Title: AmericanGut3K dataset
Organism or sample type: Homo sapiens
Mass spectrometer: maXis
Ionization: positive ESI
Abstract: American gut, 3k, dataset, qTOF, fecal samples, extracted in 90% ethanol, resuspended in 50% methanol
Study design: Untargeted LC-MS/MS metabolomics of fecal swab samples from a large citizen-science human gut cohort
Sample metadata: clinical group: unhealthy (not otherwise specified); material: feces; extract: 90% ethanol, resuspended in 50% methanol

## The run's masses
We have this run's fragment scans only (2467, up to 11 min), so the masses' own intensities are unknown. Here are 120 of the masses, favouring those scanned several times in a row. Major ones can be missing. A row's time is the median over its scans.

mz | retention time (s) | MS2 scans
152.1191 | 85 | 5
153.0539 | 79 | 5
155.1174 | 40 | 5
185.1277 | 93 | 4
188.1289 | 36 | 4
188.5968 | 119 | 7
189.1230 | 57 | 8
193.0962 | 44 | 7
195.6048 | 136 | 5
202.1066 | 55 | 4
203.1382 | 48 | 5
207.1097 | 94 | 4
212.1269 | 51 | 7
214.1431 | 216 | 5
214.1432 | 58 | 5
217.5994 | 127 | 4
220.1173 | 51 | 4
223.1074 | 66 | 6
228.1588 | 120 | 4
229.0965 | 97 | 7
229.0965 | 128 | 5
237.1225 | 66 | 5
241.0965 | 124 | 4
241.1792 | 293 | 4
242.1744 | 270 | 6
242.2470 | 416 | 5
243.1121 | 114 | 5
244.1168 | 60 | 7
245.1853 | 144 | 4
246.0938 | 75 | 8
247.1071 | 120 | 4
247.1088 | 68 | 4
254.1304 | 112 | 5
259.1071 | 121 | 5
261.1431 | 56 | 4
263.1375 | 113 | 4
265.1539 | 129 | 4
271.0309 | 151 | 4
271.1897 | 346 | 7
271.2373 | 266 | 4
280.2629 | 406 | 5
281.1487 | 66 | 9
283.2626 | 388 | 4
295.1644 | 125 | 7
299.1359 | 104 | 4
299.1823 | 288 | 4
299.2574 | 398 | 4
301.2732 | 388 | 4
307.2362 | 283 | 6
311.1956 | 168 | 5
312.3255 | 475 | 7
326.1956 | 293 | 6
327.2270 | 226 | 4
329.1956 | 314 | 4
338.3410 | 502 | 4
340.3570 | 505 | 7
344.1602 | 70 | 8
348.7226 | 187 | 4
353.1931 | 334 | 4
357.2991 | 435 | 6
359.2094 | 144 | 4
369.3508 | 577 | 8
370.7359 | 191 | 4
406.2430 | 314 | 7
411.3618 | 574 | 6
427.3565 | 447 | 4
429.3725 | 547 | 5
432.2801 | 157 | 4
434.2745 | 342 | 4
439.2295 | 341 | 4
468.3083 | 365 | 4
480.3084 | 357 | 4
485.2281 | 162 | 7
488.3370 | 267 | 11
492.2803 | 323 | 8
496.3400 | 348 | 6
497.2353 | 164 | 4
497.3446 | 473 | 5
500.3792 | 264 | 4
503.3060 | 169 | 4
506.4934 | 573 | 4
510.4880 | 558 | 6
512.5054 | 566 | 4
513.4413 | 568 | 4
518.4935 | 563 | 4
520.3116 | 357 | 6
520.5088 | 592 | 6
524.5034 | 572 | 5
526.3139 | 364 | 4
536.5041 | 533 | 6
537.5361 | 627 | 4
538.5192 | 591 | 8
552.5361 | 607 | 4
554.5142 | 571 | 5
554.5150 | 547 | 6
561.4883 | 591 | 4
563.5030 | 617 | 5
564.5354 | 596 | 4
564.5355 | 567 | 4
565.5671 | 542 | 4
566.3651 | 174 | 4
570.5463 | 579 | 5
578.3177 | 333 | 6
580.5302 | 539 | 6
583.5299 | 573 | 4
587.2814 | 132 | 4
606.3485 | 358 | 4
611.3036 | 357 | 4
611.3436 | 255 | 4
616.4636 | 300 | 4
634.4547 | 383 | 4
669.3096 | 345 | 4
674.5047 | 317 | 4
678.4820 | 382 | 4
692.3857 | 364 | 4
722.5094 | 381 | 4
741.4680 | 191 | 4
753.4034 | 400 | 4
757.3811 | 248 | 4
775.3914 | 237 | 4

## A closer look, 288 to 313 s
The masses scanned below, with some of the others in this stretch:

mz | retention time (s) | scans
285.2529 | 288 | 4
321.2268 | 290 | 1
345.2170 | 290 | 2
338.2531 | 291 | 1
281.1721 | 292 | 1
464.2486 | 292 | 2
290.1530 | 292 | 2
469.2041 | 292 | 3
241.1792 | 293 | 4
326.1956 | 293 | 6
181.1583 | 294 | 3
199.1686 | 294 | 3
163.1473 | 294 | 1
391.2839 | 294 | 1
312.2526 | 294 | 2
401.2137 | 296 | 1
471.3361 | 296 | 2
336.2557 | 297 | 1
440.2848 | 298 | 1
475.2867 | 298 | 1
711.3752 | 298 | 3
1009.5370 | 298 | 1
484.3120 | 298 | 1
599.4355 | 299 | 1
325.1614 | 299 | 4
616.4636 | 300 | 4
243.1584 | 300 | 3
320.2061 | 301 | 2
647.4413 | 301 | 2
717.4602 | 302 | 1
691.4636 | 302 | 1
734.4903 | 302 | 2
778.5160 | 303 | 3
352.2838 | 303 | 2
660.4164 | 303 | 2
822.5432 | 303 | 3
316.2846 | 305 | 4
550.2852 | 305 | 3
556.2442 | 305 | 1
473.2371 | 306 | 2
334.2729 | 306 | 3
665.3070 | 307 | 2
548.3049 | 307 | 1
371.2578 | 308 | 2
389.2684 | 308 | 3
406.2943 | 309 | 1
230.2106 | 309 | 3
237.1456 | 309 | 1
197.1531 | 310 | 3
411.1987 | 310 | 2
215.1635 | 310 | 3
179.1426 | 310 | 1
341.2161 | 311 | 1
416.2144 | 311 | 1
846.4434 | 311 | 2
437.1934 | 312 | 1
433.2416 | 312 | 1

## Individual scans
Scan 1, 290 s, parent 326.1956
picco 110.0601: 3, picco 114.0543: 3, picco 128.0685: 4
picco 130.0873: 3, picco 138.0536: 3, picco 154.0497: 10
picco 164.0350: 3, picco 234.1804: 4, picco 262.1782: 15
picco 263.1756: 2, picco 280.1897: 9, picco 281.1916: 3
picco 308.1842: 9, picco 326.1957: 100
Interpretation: Composition C17H28NO5+; not identified further.
Fragment ions: 110.0601: C6H8NO+; 114.0543: C5H8NO2+; 138.0536: C7H8NO2+; 154.0497: C7H8NO3+; 262.1782: C16H24NO2+; 280.1897: C16H26NO3+; 308.1842: C17H26NO4+; 326.1957: C17H28NO5+ (precursor)
Candidates for C17H27NO5 [M+H]+, with the chance of each: Awajanomycin, CCCCCCCC(O)C=CC1C2OC(=O)C1(O)C(=O)NC2C: 0.14; something else: 0.86

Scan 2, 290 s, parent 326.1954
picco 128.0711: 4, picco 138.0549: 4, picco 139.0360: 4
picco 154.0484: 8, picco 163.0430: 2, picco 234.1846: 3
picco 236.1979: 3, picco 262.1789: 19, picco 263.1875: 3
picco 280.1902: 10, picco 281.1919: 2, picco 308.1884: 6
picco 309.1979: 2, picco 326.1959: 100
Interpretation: Tentative composition C17H28NO5+.
Fragment ions: 128.0711: C6H10NO2+; 138.0549: C7H8NO2+; 154.0484: C7H8NO3+; 234.1846: C15H24NO+; 262.1789: C16H24NO2+; 263.1875: C16H25NO2+•; 280.1902: C16H26NO3+; 326.1959: C17H28NO5+ (precursor)

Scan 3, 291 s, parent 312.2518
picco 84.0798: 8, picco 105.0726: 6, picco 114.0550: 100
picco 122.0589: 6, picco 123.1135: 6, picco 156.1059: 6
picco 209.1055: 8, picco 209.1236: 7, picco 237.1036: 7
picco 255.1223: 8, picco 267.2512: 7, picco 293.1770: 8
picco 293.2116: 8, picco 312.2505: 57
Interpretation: Tentative composition C18H34NO3+. This scan alone may not settle the call.
Fragment ions: 84.0798: C5H10N+; 114.0550: C5H8NO2+; 122.0589: C7H8NO+; 312.2505: C18H34NO3+ (precursor)

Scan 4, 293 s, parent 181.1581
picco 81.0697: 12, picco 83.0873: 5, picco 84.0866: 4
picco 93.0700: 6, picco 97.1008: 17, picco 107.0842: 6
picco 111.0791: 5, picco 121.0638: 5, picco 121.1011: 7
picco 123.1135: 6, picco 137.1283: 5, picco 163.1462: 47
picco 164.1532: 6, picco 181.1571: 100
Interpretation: Composition C12H21O+; not identified further. This scan alone may not settle the call.

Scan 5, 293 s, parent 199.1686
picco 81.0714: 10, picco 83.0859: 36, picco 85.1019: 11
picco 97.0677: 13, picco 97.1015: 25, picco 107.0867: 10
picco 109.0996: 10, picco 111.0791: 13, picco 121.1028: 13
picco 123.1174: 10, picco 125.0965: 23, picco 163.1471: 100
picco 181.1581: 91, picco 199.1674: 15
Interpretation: Composition C12H23O2+; not identified further. Class: Lactones. Possibly formed in the source.
Fragment ions: 83.0859: C6H11+; 85.1019: C6H13+; 97.1015: C7H13+; 111.0791: C7H11O+; 123.1174: C9H15+; 125.0965: C8H13O+; 163.1471: C12H19+; 181.1581: C12H21O+; 199.1674: C12H23O2+ (precursor)

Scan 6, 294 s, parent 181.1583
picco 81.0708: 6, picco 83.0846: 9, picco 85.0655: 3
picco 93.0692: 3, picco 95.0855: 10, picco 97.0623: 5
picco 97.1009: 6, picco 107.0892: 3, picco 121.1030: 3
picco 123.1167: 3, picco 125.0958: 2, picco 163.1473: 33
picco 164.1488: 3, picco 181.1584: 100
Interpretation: Composition C12H21O+; not identified further. Possibly formed in the source.
Fragment ions: 83.0846: C6H11+; 85.0655: C5H9O+; 93.0692: C7H9+; 95.0855: C7H11+; 97.1009: C7H13+; 123.1167: C9H15+; 125.0958: C8H13O+; 163.1473: C12H19+; 181.1584: C12H21O+ (precursor)

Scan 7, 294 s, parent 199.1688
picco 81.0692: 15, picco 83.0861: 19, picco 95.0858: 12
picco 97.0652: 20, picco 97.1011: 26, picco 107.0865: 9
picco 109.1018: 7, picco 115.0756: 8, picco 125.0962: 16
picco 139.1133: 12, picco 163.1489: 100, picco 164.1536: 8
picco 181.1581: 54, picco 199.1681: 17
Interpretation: Composition C12H23O2+; not identified further. This scan alone may not settle the call.
Fragment ions: 81.0692: C6H9+; 83.0861: C6H11+; 95.0858: C7H11+; 97.0652: C6H9O+; 97.1011: C7H13+; 109.1018: C8H13+; 115.0756: C6H11O2+; 125.0962: C8H13O+; 181.1581: C12H21O+; 199.1681: C12H23O2+ (precursor)

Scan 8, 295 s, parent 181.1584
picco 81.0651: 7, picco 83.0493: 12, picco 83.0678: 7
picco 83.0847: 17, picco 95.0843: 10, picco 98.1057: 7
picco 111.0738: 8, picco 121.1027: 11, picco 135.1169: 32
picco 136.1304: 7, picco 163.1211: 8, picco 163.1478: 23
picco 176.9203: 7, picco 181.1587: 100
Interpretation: Composition C12H21O+; not identified further. Possibly formed in the source.
Fragment ions: 83.0493: C5H7O+; 83.0847: C6H11+; 95.0843: C7H11+; 135.1169: C10H15+; 163.1478: C12H19+; 181.1587: C12H21O+ (precursor)

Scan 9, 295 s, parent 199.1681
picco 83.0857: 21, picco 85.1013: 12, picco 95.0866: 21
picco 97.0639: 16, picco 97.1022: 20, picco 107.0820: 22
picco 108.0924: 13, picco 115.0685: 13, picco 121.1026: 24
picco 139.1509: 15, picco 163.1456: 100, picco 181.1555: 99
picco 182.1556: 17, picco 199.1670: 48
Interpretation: Composition C12H23O2+; not identified further. Possibly formed in the source.

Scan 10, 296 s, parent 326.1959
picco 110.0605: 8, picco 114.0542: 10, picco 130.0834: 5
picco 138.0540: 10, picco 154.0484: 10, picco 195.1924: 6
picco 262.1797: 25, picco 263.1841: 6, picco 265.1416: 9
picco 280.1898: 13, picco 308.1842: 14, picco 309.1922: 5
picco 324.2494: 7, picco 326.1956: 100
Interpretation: Likely formula C17H27NO5 ([M+H]+, ion C17H28NO5+).
Fragment ions: 110.0605: C6H8NO+; 114.0542: C5H8NO2+; 138.0540: C7H8NO2+; 154.0484: C7H8NO3+; 262.1797: C16H24NO2+; 265.1416: C15H21O4+; 280.1898: C16H26NO3+; 308.1842: C17H26NO4+; 309.1922: C17H27NO4+•; 326.1956: C17H28NO5+ (precursor)
Candidates for C17H27NO5 [M+H]+, with the chance of each: Awajanomycin, CCCCCCCC(O)C=CC1C2OC(=O)C1(O)C(=O)NC2C: 0.21; something else: 0.79

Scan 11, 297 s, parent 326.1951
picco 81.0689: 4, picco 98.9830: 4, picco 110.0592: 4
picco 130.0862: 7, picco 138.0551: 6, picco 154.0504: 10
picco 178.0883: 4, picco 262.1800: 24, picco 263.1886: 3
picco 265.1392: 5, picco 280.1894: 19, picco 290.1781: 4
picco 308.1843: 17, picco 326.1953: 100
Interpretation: Composition C17H28NO5+; not identified further.
Fragment ions: 81.0689: C6H9+; 110.0592: C6H8NO+; 130.0862: C6H12NO2+; 138.0551: C7H8NO2+; 262.1800: C16H24NO2+; 263.1886: C16H25NO2+•; 280.1894: C16H26NO3+; 308.1843: C17H26NO4+; 326.1953: C17H28NO5+ (precursor)

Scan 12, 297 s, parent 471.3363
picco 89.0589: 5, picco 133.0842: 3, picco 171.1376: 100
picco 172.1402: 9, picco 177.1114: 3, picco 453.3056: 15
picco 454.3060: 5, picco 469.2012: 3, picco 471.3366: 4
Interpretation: Fragments with one fitting formula: 171.1376 C10H19O2+, 89.0589 C4H9O2+. Formula candidates: C24H47N4O3S+ 0.16. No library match.

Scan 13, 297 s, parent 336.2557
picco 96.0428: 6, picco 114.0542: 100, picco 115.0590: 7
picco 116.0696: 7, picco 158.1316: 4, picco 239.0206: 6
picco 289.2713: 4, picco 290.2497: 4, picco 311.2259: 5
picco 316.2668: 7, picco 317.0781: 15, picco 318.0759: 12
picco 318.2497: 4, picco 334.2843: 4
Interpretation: Fragments with one fitting formula: 116.0696 C5H10NO2+, 114.0542 C5H8NO2+. Formula: undetermined. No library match.

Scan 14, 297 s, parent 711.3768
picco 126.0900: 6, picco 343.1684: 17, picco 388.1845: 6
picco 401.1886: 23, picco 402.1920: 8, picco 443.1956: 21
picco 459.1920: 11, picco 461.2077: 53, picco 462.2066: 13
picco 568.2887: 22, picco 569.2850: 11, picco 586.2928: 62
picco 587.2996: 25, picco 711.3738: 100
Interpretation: Formula candidates: C44H52N2NaO5+ 0.09. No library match.

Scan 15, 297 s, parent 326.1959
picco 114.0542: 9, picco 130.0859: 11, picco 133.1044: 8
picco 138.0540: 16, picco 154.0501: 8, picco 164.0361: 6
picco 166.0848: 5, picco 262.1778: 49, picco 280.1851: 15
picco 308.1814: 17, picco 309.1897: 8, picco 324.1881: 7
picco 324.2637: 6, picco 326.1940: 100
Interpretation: Likely formula C17H27NO5 ([M+H]+, ion C17H28NO5+).
Fragment ions: 114.0542: C5H8NO2+; 130.0859: C6H12NO2+; 138.0540: C7H8NO2+; 154.0501: C7H8NO3+; 166.0848: C9H12NO2+; 326.1940: C17H28NO5+ (precursor)
Candidates for C17H27NO5 [M+H]+, with the chance of each: Awajanomycin, CCCCCCCC(O)C=CC1C2OC(=O)C1(O)C(=O)NC2C: 0.21; something else: 0.79

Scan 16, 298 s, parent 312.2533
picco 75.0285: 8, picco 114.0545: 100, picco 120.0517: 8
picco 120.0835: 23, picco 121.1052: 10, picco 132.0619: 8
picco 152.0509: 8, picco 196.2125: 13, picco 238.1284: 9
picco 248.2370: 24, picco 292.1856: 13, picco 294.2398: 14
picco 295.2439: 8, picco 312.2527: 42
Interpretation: Composition C18H34NO3+; not identified further.
Fragment ions: 114.0545: C5H8NO2+; 248.2370: C17H30N+; 312.2527: C18H34NO3+ (precursor)

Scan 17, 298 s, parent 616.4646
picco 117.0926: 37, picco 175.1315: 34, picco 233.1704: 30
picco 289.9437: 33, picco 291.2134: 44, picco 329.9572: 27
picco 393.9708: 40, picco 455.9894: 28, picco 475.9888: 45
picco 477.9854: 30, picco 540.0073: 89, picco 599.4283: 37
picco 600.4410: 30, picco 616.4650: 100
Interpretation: Tentative composition C30H66NO11+. This scan alone may not settle the call. Much of the strong signal is not assigned to this ion.

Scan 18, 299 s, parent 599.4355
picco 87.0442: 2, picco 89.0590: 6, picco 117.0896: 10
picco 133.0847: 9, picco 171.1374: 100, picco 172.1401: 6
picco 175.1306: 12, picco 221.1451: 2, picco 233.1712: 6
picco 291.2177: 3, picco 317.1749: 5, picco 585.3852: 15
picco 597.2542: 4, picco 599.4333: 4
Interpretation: Tentatively PPG (10), CC(O)COC(C)COC(C)COC(C)COC(C)COC(C)COC(C)COC(C)COC(C)COC(C)CO or a related isomer (C30H62O11, [M+H]+). This scan alone may not settle the call.
Fragment ions: 89.0590: C4H9O2+; 133.0847: C6H13O3+; 171.1374: C10H19O2+; 317.1749: C19H25O4+; 599.4333: C30H63O11+ (precursor)
Candidates for C30H62O11 [M+H]+, with the chance of each: PPG (10), CC(O)COC(C)COC(C)COC(C)COC(C)COC(C)COC(C)COC(C)COC(C)COC(C)CO: 0.46; CC(O)COC(C)COC(C)COC(C)COC(C)COCC(C)OCC(C)OCC(C)OCC(C)OCC(C)O: 0.16; something else: 0.38

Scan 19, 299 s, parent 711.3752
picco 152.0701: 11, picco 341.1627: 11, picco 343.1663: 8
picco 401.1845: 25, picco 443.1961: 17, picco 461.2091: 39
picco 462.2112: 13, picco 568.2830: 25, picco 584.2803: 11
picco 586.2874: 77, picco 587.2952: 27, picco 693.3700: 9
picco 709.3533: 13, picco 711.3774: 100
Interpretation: Formula candidates: C41H51N4O7+ 0.18. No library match.

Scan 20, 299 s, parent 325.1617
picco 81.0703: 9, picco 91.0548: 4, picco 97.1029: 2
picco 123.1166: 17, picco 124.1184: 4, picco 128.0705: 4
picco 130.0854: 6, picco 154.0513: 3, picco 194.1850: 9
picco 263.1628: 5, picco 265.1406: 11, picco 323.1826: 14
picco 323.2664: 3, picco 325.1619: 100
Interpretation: Tentative composition C15H26NaO6+. This scan alone may not settle the call.

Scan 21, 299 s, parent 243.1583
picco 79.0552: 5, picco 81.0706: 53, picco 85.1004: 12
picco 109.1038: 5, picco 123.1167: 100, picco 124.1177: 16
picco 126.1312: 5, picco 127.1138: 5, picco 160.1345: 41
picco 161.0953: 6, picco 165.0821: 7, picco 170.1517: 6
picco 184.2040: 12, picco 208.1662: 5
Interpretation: Tentative composition C13H23O4+.
Fragment ions: 81.0706: C6H9+; 85.1004: C6H13+; 123.1167: C9H15+; 161.0953: C11H13O+

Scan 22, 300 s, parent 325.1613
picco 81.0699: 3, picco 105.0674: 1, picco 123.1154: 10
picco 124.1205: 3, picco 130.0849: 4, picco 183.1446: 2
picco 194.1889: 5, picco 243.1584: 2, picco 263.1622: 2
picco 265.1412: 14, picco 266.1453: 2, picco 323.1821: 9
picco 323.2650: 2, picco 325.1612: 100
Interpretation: Tentative composition C15H26NaO6+. This scan alone may not settle the call.

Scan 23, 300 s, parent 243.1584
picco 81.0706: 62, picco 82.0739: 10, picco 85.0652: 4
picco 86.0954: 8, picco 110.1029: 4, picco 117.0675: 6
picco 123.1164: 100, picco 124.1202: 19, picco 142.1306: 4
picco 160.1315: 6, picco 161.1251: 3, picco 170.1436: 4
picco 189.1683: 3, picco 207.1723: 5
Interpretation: Likely formula C13H22O4 ([M+H]+, ion C13H23O4+). This scan alone may not settle the call.
Fragment ions: 123.1164: C9H15+

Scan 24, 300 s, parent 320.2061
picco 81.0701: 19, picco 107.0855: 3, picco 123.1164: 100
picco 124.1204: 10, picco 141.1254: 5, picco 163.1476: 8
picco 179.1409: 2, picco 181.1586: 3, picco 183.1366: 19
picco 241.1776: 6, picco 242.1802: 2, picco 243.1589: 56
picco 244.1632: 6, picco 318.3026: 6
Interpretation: Likely formula C15H26O6 ([M+NH4]+, ion C15H30NO6+).
Fragment ions: 81.0701: C6H9+; 123.1164: C9H15+; 163.1476: C12H19+; 183.1366: C11H19O2+; 243.1589: C13H23O4+

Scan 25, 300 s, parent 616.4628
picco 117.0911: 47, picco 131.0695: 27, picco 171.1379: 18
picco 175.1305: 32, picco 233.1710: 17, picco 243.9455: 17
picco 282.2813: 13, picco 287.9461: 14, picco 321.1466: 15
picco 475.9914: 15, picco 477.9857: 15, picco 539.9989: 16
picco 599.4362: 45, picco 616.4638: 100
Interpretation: Appears at about the same time as scan 18, and together they fit one molecule, C30H62O11, as [M+H]+ there and [M+NH4]+ here. The ion is then C30H66NO11+.

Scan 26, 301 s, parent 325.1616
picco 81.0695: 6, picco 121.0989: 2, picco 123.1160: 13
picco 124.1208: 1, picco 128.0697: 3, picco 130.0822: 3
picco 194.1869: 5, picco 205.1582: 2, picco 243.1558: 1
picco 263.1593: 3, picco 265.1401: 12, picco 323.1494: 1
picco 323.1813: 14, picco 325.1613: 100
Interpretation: Comes out with scan 24, and the two masses fit one molecule, C15H26O6, as [M+NH4]+ there and [M+Na]+ here. That would make the ion C15H26NaO6+.
Fragment ions: 81.0695: C6H9+; 123.1160: C9H15+; 205.1582: C14H21O+; 243.1558: C11H24NaO4+; 265.1401: C13H22NaO4+; 325.1613: C15H26NaO6+ (precursor)

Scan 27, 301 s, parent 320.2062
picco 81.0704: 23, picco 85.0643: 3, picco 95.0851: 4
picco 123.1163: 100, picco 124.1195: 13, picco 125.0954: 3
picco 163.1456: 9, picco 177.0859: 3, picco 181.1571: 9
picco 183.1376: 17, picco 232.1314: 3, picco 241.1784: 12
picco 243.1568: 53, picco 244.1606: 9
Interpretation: Likely formula C15H26O6 ([M+NH4]+, ion C15H30NO6+).
Fragment ions: 81.0704: C6H9+; 123.1163: C9H15+; 183.1376: C11H19O2+; 241.1784: C14H25O3+

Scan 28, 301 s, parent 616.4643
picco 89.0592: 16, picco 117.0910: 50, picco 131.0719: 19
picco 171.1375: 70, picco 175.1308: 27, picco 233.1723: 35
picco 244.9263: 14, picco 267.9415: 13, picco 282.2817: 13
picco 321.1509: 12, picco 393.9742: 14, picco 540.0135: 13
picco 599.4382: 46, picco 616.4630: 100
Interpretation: Comes out with scan 18, and the two masses fit one molecule, C30H62O11, as [M+H]+ there and [M+NH4]+ here. So this ion is probably C30H66NO11+.

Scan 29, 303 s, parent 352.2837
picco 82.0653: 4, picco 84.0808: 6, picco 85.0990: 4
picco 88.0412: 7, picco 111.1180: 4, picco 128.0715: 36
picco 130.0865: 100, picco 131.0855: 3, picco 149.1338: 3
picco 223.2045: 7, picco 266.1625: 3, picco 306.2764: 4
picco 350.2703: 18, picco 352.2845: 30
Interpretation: Composition C21H38NO3+; not identified further.
Fragment ions: 82.0653: C5H8N+; 84.0808: C5H10N+; 130.0865: C6H12NO2+; 223.2045: C15H27O+; 352.2845: C21H38NO3+ (precursor)

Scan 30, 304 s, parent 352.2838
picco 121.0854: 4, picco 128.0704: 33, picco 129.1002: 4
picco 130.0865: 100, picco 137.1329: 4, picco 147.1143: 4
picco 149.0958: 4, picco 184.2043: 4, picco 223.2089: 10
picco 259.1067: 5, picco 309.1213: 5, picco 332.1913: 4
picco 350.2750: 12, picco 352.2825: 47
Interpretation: Composition C21H38NO3+; not identified further.
Fragment ions: 121.0854: C5H13O3+; 128.0704: C6H10NO2+; 130.0865: C6H12NO2+; 149.0958: C10H13O+; 352.2825: C21H38NO3+ (precursor)

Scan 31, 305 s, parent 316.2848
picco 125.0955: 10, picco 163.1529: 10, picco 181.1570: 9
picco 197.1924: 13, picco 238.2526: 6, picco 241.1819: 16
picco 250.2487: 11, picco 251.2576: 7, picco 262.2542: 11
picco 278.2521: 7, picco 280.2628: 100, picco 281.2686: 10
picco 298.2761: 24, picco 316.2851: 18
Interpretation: Composition C18H38NO3+; not identified further.
Fragment ions: 125.0955: C8H13O+; 238.2526: C16H32N+; 280.2628: C18H34NO+; 316.2851: C18H38NO3+ (precursor)
Candidates for C18H37NO3 [M+H]+, with the chance of each: Prosopine, CC(O)CCCCCCCCCCC1CCC(O)C(CO)N1: 0.14; something else: 0.86

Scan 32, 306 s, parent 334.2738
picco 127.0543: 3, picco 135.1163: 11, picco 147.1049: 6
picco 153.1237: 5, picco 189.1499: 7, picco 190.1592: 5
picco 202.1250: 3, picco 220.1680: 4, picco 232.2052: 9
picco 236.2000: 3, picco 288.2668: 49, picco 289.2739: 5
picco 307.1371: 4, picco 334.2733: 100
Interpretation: Composition C21H36NO2+; not identified further.
Fragment ions: 127.0543: C10H7+; 135.1163: C10H15+; 189.1499: C13H19N+•; 190.1592: C13H20N+; 220.1680: C14H22NO+; 232.2052: C16H26N+; 236.2000: C15H26NO+; 288.2668: C20H34N+; 334.2733: C21H36NO2+ (precursor)

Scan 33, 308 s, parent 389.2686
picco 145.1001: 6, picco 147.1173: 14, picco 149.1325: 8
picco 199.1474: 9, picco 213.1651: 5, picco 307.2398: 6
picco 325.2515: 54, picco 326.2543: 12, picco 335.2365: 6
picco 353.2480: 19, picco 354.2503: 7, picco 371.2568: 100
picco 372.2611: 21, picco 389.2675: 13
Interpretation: Composition C24H37O4+; not identified further.
Fragment ions: 145.1001: C11H13+; 147.1173: C11H15+; 149.1325: C11H17+; 199.1474: C15H19+; 307.2398: C23H31+; 325.2515: C23H33O+; 335.2365: C24H31O+; 353.2480: C24H33O2+; 371.2568: C24H35O3+; 389.2675: C24H37O4+ (precursor)

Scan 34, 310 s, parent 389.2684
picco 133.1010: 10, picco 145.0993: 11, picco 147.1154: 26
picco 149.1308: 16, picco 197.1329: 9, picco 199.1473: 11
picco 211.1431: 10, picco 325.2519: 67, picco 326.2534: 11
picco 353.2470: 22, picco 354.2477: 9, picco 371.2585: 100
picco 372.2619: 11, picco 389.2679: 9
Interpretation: Likely formula C24H36O4 ([M+H]+, ion C24H37O4+).
Fragment ions: 133.1010: C10H13+; 197.1329: C15H17+; 199.1473: C15H19+; 325.2519: C23H33O+; 353.2470: C24H33O2+; 371.2585: C24H35O3+; 389.2679: C24H37O4+ (precursor)
Candidates for C24H36O4 [M+H]+, with the chance of each: 3,12-Diketocholanic acid, CC(CCC(=O)O)C1CCC2C3CCC4CC(=O)CCC4(C)C3CC(=O)C12C: 0.31; something else: 0.69

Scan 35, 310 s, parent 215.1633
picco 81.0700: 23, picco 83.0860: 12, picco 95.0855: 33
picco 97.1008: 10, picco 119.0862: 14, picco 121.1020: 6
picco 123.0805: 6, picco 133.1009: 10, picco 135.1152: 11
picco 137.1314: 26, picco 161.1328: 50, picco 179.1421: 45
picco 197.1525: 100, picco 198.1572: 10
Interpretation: Level 3: related to the [M+H]+ ion of 3-hydroxylauric acid, CCCCCCCCCC(O)CC(=O)O, with -H2 (-2.0157 Da). Ion C12H23O3+, neutral C12H22O3. Suggests two fewer hydrogens (one more ring or double bond). The link is tentative.
Fragment ions: 81.0700: C6H9+; 83.0860: C6H11+; 95.0855: C7H11+; 97.1008: C7H13+; 133.1009: C10H13+; 137.1314: C10H17+; 161.1328: C12H17+; 179.1421: C12H19O+; 197.1525: C12H21O2+

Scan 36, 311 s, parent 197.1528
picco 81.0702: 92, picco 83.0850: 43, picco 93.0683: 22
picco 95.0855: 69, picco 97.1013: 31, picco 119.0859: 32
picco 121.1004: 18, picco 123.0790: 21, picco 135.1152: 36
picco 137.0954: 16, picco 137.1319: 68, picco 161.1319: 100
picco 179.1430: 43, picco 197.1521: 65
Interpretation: Appears at about the same time as scan 35, and the two masses fit one molecule, C12H22O3, as [M+H]+ there and [M+H-H2O]+ here. So this ion is probably C12H21O2+.
Fragment ions: 81.0702: C6H9+; 83.0850: C6H11+; 95.0855: C7H11+; 97.1013: C7H13+; 119.0859: C9H11+; 121.1004: C9H13+; 137.0954: C9H13O+; 137.1319: C10H17+; 161.1319: C12H17+; 179.1430: C12H19O+; 197.1521: C12H21O2+ (precursor)

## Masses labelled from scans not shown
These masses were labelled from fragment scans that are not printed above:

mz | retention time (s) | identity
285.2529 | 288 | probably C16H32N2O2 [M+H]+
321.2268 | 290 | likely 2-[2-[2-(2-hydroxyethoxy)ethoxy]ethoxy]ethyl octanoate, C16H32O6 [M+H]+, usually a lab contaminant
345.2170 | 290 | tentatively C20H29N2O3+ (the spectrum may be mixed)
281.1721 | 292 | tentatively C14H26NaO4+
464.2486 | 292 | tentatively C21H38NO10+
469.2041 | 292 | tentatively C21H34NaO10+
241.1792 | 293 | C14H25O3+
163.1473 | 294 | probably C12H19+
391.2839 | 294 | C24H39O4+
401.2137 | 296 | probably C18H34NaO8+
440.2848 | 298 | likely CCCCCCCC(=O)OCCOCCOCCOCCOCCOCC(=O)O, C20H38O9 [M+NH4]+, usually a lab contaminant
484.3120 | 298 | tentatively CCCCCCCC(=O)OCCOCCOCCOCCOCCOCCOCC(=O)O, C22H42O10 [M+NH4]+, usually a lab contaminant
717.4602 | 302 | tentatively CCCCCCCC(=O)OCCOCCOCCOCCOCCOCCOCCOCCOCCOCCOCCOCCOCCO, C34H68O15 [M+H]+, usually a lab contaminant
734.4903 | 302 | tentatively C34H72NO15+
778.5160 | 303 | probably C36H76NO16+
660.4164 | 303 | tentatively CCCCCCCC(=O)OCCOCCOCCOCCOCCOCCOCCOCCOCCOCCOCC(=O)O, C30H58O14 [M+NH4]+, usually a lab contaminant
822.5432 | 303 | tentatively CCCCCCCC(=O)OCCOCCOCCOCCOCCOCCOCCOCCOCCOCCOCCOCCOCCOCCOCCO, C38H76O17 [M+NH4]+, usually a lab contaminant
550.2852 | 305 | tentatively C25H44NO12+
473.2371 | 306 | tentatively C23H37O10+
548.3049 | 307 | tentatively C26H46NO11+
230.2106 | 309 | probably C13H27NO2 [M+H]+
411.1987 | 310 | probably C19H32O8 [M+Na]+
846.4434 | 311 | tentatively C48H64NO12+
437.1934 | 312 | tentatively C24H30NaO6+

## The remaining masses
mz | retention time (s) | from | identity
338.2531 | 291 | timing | probably [M+NH4]+ of the molecule that gives 321.2268 (C16H32O6), usually a lab contaminant
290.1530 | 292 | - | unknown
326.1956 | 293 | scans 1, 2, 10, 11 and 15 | probably C17H27NO5 [M+H]+
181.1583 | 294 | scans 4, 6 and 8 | probably C12H21O+
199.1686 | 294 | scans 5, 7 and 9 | C12H23O2+
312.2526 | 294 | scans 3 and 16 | tentatively C18H34NO3+
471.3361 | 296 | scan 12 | unknown
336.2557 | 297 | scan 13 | unknown
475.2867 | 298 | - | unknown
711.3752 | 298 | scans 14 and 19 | unknown
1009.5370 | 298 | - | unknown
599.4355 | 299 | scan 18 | tentatively PPG (10) or an isomer, C30H62O11 [M+H]+, usually a lab contaminant
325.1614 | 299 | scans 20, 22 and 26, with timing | probably [M+Na]+ of the molecule that gives 320.2061 (C15H26O6)
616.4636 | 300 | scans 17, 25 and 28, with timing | probably [M+NH4]+ of the molecule that gives 599.4355 (tentatively PPG (10) or an isomer), usually a lab contaminant
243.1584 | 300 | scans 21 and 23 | probably C13H22O4 [M+H]+
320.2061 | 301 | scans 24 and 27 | probably C15H26O6 [M+NH4]+
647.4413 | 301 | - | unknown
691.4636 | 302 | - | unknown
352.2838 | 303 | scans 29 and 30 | C21H38NO3+
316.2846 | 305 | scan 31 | C18H38NO3+
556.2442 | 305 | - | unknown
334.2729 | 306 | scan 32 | C21H36NO2+
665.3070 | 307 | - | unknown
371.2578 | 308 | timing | probably [M+H-H2O]+ of the molecule that gives 389.2684 (C24H36O4)
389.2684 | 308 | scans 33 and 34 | probably C24H36O4 [M+H]+
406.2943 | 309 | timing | probably [M+NH4]+ of the molecule that gives 389.2684 (C24H36O4)
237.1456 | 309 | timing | probably [M+Na]+ of the molecule that gives 215.1635 (C12H22O3)
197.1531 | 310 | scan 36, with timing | probably [M+H-H2O]+ of the molecule that gives 215.1635 (C12H22O3)
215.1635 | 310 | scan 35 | probably C12H22O3 [M+H]+
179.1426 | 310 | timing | probably [M+H-2H2O]+ of the molecule that gives 215.1635 (C12H22O3)
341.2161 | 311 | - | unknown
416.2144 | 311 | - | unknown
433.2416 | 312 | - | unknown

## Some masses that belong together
- At 290 s, 2 masses probably come from one molecule, likely 2-[2-[2-(2-hydroxyethoxy)ethoxy]ethoxy]ethyl octanoate (C16H32O6), usually a lab contaminant: 321.2268 [M+H]+ and 338.2531 [M+NH4]+.
- At 299 s, 2 masses probably come from one molecule, tentatively PPG (10) or an isomer (C30H62O11), usually a lab contaminant: 599.4355 [M+H]+ and 616.4636 [M+NH4]+.
- At 301 s, 2 masses probably come from one molecule, C15H26O6: 320.2061 [M+NH4]+ and 325.1614 [M+Na]+.
- At 308 s, 3 masses probably come from one molecule, C24H36O4: 389.2684 [M+H]+, 406.2943 [M+NH4]+ and 371.2578 [M+H-H2O]+.
- At 310 s, 4 masses probably come from one molecule, C12H22O3: 215.1635 [M+H]+, 237.1456 [M+Na]+, 197.1531 [M+H-H2O]+ and 179.1426 [M+H-2H2O]+.